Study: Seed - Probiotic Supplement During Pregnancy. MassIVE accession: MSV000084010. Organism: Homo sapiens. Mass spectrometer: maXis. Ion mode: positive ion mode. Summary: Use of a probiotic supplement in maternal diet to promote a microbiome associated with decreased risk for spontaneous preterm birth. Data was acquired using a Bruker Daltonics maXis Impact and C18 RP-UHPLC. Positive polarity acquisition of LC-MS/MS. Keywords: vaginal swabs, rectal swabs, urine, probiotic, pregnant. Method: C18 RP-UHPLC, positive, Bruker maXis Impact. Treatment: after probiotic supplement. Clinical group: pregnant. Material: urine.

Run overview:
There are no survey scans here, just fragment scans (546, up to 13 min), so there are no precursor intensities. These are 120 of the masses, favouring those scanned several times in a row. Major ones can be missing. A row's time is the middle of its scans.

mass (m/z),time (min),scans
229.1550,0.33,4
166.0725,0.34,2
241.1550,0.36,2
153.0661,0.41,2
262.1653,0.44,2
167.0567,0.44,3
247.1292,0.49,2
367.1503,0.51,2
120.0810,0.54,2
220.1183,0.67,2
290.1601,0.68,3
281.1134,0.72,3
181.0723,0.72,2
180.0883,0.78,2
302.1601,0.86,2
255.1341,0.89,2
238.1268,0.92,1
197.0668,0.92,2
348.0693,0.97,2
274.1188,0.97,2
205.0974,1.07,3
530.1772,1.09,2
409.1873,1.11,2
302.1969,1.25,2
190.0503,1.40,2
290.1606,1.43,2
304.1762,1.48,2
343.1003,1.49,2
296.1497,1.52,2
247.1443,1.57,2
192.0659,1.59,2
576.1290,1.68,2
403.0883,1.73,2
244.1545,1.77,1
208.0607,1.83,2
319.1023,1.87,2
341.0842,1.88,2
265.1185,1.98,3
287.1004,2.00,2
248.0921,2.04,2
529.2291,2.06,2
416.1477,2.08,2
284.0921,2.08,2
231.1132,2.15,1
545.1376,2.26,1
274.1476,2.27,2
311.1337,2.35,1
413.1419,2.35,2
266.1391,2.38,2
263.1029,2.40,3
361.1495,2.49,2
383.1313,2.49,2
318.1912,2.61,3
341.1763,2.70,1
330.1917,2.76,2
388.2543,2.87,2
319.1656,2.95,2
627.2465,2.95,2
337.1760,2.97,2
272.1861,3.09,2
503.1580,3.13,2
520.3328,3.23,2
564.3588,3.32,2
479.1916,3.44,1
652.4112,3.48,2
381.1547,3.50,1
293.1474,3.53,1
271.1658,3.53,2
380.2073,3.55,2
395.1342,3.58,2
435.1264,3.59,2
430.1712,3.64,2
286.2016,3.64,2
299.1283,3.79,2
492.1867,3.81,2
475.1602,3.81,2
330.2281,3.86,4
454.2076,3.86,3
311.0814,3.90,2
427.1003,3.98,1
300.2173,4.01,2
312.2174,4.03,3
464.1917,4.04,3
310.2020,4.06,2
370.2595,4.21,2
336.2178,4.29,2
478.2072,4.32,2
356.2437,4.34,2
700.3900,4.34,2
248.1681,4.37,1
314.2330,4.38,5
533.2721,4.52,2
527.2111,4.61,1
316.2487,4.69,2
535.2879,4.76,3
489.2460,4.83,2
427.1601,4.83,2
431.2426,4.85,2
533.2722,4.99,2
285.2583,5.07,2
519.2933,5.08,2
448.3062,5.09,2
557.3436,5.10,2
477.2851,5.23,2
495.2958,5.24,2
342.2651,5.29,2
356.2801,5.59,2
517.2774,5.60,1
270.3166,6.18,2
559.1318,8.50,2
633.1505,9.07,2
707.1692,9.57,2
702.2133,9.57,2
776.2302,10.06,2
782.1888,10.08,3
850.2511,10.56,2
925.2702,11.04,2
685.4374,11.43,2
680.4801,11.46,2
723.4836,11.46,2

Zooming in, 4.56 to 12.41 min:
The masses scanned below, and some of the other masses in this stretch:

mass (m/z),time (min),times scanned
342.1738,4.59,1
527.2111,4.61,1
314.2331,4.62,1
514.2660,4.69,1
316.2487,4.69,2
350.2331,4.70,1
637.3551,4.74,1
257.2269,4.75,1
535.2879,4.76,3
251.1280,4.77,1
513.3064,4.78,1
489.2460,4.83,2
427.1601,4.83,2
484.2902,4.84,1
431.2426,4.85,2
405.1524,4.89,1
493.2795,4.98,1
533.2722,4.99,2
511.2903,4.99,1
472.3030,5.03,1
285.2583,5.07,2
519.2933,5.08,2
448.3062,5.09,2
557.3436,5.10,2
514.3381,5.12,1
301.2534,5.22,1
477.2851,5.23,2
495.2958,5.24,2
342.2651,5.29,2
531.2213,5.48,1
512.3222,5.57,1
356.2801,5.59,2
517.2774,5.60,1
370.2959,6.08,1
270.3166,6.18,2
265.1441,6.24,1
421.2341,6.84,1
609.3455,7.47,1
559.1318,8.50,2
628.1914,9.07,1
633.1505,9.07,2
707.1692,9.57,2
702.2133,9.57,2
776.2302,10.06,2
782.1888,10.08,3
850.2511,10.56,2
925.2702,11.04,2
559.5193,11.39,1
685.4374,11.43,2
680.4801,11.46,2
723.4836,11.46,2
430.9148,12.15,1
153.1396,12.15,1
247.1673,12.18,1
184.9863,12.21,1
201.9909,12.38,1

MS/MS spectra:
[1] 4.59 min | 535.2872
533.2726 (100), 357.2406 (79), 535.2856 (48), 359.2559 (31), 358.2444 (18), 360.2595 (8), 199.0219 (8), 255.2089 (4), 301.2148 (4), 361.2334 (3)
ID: Mass differences fit C6H8O6 to 359.2559. Ion formula probably C27H44NaO9+. This scan alone may not settle the call.

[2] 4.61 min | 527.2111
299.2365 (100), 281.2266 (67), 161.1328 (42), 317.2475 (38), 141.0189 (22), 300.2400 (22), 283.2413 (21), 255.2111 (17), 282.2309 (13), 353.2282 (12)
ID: Fragments with one fitting formula: 161.1328 C12H17+, 141.0189 C6H5O4+.

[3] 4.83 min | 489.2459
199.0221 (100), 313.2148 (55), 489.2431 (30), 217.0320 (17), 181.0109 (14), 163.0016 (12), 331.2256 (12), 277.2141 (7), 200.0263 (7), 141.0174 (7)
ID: Mass differences fit C6H8O6 to 313.2148. Assigned ions: 331.2256 C19H32NaO3+, 313.2148 C19H30NaO2+, 277.2141 C16H30NaO2+, 217.0320 C6H10NaO7+, 199.0221 C6H8NaO6+, 181.0109 C6H6NaO5+. [M+Na]+ of C25H38O8; probably Androsterone glucuronide, CC12CCC3C(CCC4CC(OC5OC(C(=O)O)C(O)C(O)C5O)CCC43C)C1CCC2=O or a near isomer. Estimated probability 0.86. Class: Steroids and steroid derivatives.

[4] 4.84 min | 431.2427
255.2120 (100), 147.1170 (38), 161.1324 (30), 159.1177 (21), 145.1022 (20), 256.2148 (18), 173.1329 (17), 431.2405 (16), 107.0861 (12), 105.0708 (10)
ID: Appears at about the same time as scan 3, and together they fit one molecule, C25H38O8, as [M+Na]+ there and [M+H-2H2O]+ here. Fragments: 255.2120 C19H27+, 173.1329 C13H17+, 161.1324 C12H17+, 159.1177 C12H15+, 147.1170 C11H15+, 145.1022 C11H13+. [M+H-2H2O]+ of C25H38O8; probably Androsterone glucuronide, CC12CCC3C(CCC4CC(OC5OC(C(=O)O)C(O)C(O)C5O)CCC43C)C1CCC2=O or a near isomer. Estimated probability 0.81. Class: Steroids and steroid derivatives.

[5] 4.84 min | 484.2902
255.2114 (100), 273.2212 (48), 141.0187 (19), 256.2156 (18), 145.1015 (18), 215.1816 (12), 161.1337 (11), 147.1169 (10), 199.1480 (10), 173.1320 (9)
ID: Elutes with scan 3, and the two masses fit one molecule, C25H38O8, as [M+Na]+ there and [M+NH4]+ here. Assigned product ions: 273.2212 C19H29O+, 255.2114 C19H27+, 161.1337 C12H17+, 147.1169 C11H15+, 145.1015 C11H13+, 141.0187 C6H5O4+. [M+NH4]+ of C25H38O8; probably Androsterone glucuronide, CC12CCC3C(CCC4CC(OC5OC(C(=O)O)C(O)C(O)C5O)CCC43C)C1CCC2=O or a near isomer. Estimated probability 0.73. Class: Steroids and steroid derivatives.

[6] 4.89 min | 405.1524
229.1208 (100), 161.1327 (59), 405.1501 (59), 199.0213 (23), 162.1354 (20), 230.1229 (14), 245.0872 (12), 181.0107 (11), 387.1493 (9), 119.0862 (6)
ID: Mass differences fit C6H8O6 to 229.1208. Fragments with one fitting formula: 161.1327 C12H17+, 119.0862 C9H11+.

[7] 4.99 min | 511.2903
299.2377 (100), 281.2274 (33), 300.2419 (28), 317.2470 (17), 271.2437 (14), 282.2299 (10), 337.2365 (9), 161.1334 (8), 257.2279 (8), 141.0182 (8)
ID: Fragment formulas: 317.2470 C21H33O2+, 299.2377 C21H31O+, 281.2274 C21H29+, 257.2279 C19H29+, 161.1334 C12H17+, 141.0182 C6H5O4+. [M+H]+ of C27H42O9; a weak lead is 17alpha-hydroxypregnanolone glucuronide, CC(=O)C1(O)CCC2C3CCC4CC(OC5OC(C(=O)O)C(O)C(O)C5O)CCC4(C)C3CCC21C or something close to it. Estimated probability 0.51. Class: Steroids and steroid derivatives.
Ranked candidates for C27H42O9 [M+H]+: 17alpha-hydroxypregnanolone glucuronide, CC(=O)C1(O)CCC2C3CCC4CC(OC5OC(C(=O)O)C(O)C(O)C5O)CCC4(C)C3CCC21C 0.41 | CC12CCC(O)CC1CCC1C2CCC2(C)C(C(=O)COC3OC(C(=O)O)C(O)C(O)C3O)CCC12 0.06 | something else 0.53

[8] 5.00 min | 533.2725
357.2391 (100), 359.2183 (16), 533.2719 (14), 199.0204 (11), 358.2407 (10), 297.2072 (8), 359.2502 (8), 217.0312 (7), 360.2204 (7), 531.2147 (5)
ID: Appears at about the same time as scan 7, and together they fit one molecule, C27H42O9, as [M+H]+ there and [M+Na]+ here. That would make the ion C27H42NaO9+.

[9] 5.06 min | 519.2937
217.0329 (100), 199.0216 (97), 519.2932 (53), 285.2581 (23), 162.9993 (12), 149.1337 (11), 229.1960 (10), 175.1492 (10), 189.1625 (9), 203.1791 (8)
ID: Assigned product ions: 285.2581 C21H33+, 229.1960 C17H25+, 217.0329 C6H10NaO7+, 199.0216 C6H8NaO6+, 175.1492 C13H19+, 149.1337 C11H17+. [M+Na]+ of C27H44O8; probably Pregnanediol glucuronide, CC(O)C1CCC2C3CCC4CC(OC5OC(C(=O)O)C(O)C(O)C5O)CCC4(C)C3CCC12C or a near isomer. Estimated probability 0.71. Class: Steroids and steroid derivatives.

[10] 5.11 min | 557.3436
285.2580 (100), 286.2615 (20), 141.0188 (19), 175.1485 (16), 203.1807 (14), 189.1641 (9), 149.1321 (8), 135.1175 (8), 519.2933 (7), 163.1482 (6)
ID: Assigned product ions: 285.2580 C21H33+, 141.0188 C6H5O4+. Ion C28H49N2O9+, likely [M+NH4]+ of C28H45NO9; structure open. Estimated probability 0.76. Class: Steroids and steroid derivatives.
Ranked candidates for C28H45NO9 [M+NH4]+: CC(OC1OC(C(=O)O)C(O)C(O)C1O)C1CCC2C3CCC4CC(OC(N)=O)CCC4(C)C3CCC12C (in silico) 0.07 | CC(OC(N)=O)C1CCC2C3CCC4CC(OC5OC(C(=O)O)C(O)C(O)C5O)CCC4(C)C3CCC12C (in silico) 0.03 | something else 0.90

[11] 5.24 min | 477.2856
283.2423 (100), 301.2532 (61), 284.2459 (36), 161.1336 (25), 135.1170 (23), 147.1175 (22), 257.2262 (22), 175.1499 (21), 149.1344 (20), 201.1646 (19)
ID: Mass differences fit C6H8O6 to 301.2532. Fragment formulas: 301.2532 C21H33O+, 283.2423 C21H31+. Ion formula probably C27H41O7+. Estimated probability 0.72. Class: Steroids and steroid derivatives.

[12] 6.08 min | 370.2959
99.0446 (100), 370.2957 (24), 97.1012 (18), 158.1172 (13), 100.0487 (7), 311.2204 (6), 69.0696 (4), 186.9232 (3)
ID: Ion C21H40NO4+, likely [M]+ of C21H40NO4; structure open. Estimated probability 0.73. Class: Fatty Acyls. This scan alone may not settle the call.

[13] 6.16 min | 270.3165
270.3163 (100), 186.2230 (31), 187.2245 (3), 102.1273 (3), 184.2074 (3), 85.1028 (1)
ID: The ion is C18H40N+. Estimated probability 0.98. Class: Organonitrogen compounds. This scan alone may not settle the call.

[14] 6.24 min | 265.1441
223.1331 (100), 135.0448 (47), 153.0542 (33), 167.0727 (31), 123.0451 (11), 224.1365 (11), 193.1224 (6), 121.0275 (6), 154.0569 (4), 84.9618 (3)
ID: Mass differences fit C2H2O to 223.1331. Ion formula probably C15H21O4+. This ion alone may not settle the call. Estimated probability 0.58.

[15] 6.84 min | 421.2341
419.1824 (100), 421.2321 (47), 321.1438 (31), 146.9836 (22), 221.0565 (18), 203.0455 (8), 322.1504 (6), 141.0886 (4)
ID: Ion formula probably C18H39NaO7P+. This scan alone may not settle the call.

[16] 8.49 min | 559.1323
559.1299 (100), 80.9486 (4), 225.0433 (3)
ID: Likely siloxane background ion. This scan alone may not settle the call. Estimated probability 0.93.

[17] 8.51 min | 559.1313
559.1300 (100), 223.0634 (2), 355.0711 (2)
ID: Likely siloxane background ion. This scan alone may not settle the call. Estimated probability 0.93.

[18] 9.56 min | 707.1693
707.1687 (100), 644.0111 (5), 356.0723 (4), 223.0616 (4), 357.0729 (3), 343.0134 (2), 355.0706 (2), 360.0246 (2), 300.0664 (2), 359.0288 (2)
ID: Likely siloxane background ion. This scan alone may not settle the call. Estimated probability 0.93.

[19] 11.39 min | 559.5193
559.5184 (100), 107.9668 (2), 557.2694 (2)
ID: The ion is C34H68N2NaO2+. This ion alone may not settle the call.

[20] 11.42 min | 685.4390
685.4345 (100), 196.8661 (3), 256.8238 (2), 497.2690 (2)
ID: Ion formula probably C42H63NaO4P+. This ion alone may not settle the call.

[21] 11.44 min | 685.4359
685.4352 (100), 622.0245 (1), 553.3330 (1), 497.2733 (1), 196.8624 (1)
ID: Ion formula probably C42H63NaO4P+. This ion alone may not settle the call.

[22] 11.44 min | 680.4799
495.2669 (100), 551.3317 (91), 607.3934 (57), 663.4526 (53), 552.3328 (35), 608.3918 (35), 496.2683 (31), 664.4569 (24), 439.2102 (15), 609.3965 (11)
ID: Mass differences fit NH3 to 663.4526. Fragments: 663.4526 C42H64O4P+, 607.3934 C38H56O4P+, 495.2669 C30H40O4P+. [M+NH4]+ of C42H63O4P; probably Tris(2,4-di-tert-butylphenyl)phosphate, CC(C)(C)c1ccc(OP(=O)(Oc2ccc(C(C)(C)C)cc2C(C)(C)C)Oc2ccc(C(C)(C)C)cc2C(C)(C)C)c(C(C)(C)C)c1 or a near isomer.

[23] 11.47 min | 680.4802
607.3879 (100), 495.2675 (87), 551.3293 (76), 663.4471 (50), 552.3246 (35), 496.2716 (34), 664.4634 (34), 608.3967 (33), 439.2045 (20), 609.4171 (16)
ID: Fragments: 552.3246 C33H47NO4P+, 551.3293 C34H48O4P+, 495.2675 C30H40O4P+, 439.2045 C26H32O4P+. Ion formula probably C42H67NO4P+.

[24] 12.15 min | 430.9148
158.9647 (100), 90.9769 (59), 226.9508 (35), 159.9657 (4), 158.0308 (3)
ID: Likely salt cluster ion. Estimated probability 0.84.

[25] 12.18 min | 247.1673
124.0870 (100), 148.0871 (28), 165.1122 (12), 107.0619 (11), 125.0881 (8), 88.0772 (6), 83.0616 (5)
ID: Assigned product ions: 148.0871 C8H10N3+, 124.0870 C6H10N3+. Ion formula probably C12H19N6+. Estimated probability 0.74.

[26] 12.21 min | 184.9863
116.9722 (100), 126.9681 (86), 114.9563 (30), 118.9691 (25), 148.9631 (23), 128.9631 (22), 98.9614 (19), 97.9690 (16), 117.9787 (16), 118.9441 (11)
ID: Likely inorganic or metal-containing ion. Estimated probability 0.80.

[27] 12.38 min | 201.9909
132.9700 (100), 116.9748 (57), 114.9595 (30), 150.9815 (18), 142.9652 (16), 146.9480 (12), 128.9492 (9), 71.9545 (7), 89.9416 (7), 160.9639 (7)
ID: Likely inorganic or metal-containing ion. Estimated probability 0.80.

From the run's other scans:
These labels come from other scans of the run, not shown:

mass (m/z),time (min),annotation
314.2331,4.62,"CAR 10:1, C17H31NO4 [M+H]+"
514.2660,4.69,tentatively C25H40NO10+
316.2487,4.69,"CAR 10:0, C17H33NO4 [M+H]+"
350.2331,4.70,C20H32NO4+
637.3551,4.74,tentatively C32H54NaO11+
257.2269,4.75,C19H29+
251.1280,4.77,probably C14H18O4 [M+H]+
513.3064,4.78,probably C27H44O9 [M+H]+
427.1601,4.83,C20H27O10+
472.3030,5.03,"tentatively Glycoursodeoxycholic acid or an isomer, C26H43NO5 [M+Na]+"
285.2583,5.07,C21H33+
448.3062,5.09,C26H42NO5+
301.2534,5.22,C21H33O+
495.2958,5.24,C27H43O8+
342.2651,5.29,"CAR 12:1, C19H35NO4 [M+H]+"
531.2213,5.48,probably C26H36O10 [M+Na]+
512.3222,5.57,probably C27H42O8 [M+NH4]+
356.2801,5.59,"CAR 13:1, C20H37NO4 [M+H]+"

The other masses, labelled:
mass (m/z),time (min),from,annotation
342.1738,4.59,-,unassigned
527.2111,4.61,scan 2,unassigned
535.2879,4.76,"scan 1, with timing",probably [M+Na]+ of the molecule that gives 513.3064 (C27H44O9)
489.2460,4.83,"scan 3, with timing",probably [M+Na]+ of the molecule that gives 484.2902 (likely Androsterone glucuronide or an isomer)
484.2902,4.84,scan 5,"likely Androsterone glucuronide or an isomer, C25H38O8 [M+NH4]+"
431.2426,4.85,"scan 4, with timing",probably [M+H-2H2O]+ of the molecule that gives 484.2902 (likely Androsterone glucuronide or an isomer)
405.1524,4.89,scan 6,unassigned
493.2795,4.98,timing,probably [M+H-H2O]+ of the molecule that gives 511.2903 (tentatively 17alpha-hydroxypregnanolone glucuronide or an isomer)
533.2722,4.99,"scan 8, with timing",probably [M+Na]+ of the molecule that gives 511.2903 (tentatively 17alpha-hydroxypregnanolone glucuronide or an isomer)
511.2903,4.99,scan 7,"tentatively 17alpha-hydroxypregnanolone glucuronide or an isomer, C27H42O9 [M+H]+"
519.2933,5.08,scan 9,"likely Pregnanediol glucuronide or an isomer, C27H44O8 [M+Na]+"
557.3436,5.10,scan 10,probably C28H45NO9 [M+NH4]+
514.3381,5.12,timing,probably [M+NH4]+ of the molecule that gives 519.2933 (likely Pregnanediol glucuronide or an isomer)
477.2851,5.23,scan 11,tentatively C27H41O7+
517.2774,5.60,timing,probably [M+Na]+ of the molecule that gives 512.3222 (C27H42O8)
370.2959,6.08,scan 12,probably C21H40NO4 [M]+
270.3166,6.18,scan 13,probably C18H40N+
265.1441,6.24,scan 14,tentatively C15H21O4+
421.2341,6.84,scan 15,tentatively C18H39NaO7P+
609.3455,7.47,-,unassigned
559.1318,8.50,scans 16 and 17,probably a siloxane background ion
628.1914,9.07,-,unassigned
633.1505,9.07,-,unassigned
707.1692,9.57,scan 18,probably a siloxane background ion
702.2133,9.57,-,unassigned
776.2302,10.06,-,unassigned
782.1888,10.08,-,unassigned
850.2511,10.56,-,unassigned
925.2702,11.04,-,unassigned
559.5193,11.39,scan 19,probably C34H68N2NaO2+
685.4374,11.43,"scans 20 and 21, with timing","probably [M+Na]+ of the molecule that gives 680.4801 (likely Tris(2,4-di-tert-butylphenyl)phosphate or an isomer), usually a lab contaminant"
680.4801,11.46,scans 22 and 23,"likely Tris(2,4-di-tert-butylphenyl)phosphate or an isomer, C42H63O4P [M+NH4]+, usually a lab contaminant"
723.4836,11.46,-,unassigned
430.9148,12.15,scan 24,probably a salt cluster ion
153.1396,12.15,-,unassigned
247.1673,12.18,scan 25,tentatively C12H19N6+
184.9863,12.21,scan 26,probably an inorganic or metal-containing ion
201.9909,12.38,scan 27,probably an inorganic or metal-containing ion

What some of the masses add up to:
- At 4.78 min, 2 masses probably come from one molecule, C27H44O9: 513.3064 [M+H]+ and 535.2879 [M+Na]+.
- At 4.84 min, 3 masses probably come from one molecule, likely Androsterone glucuronide or an isomer (C25H38O8): 484.2902 [M+NH4]+, 489.2460 [M+Na]+ and 431.2426 [M+H-2H2O]+.
- At 4.99 min, 3 masses probably come from one molecule, tentatively 17alpha-hydroxypregnanolone glucuronide or an isomer (C27H42O9): 511.2903 [M+H]+, 533.2722 [M+Na]+ and 493.2795 [M+H-H2O]+.
- At 5.08 min, 2 masses probably come from one molecule, likely Pregnanediol glucuronide or an isomer (C27H44O8): 519.2933 [M+Na]+ and 514.3381 [M+NH4]+.
- At 5.57 min, 2 masses probably come from one molecule, C27H42O8: 512.3222 [M+NH4]+ and 517.2774 [M+Na]+.
- At 11.46 min, 2 masses probably come from one molecule, likely Tris(2,4-di-tert-butylphenyl)phosphate or an isomer (C42H63O4P), usually a lab contaminant: 680.4801 [M+NH4]+ and 685.4374 [M+Na]+.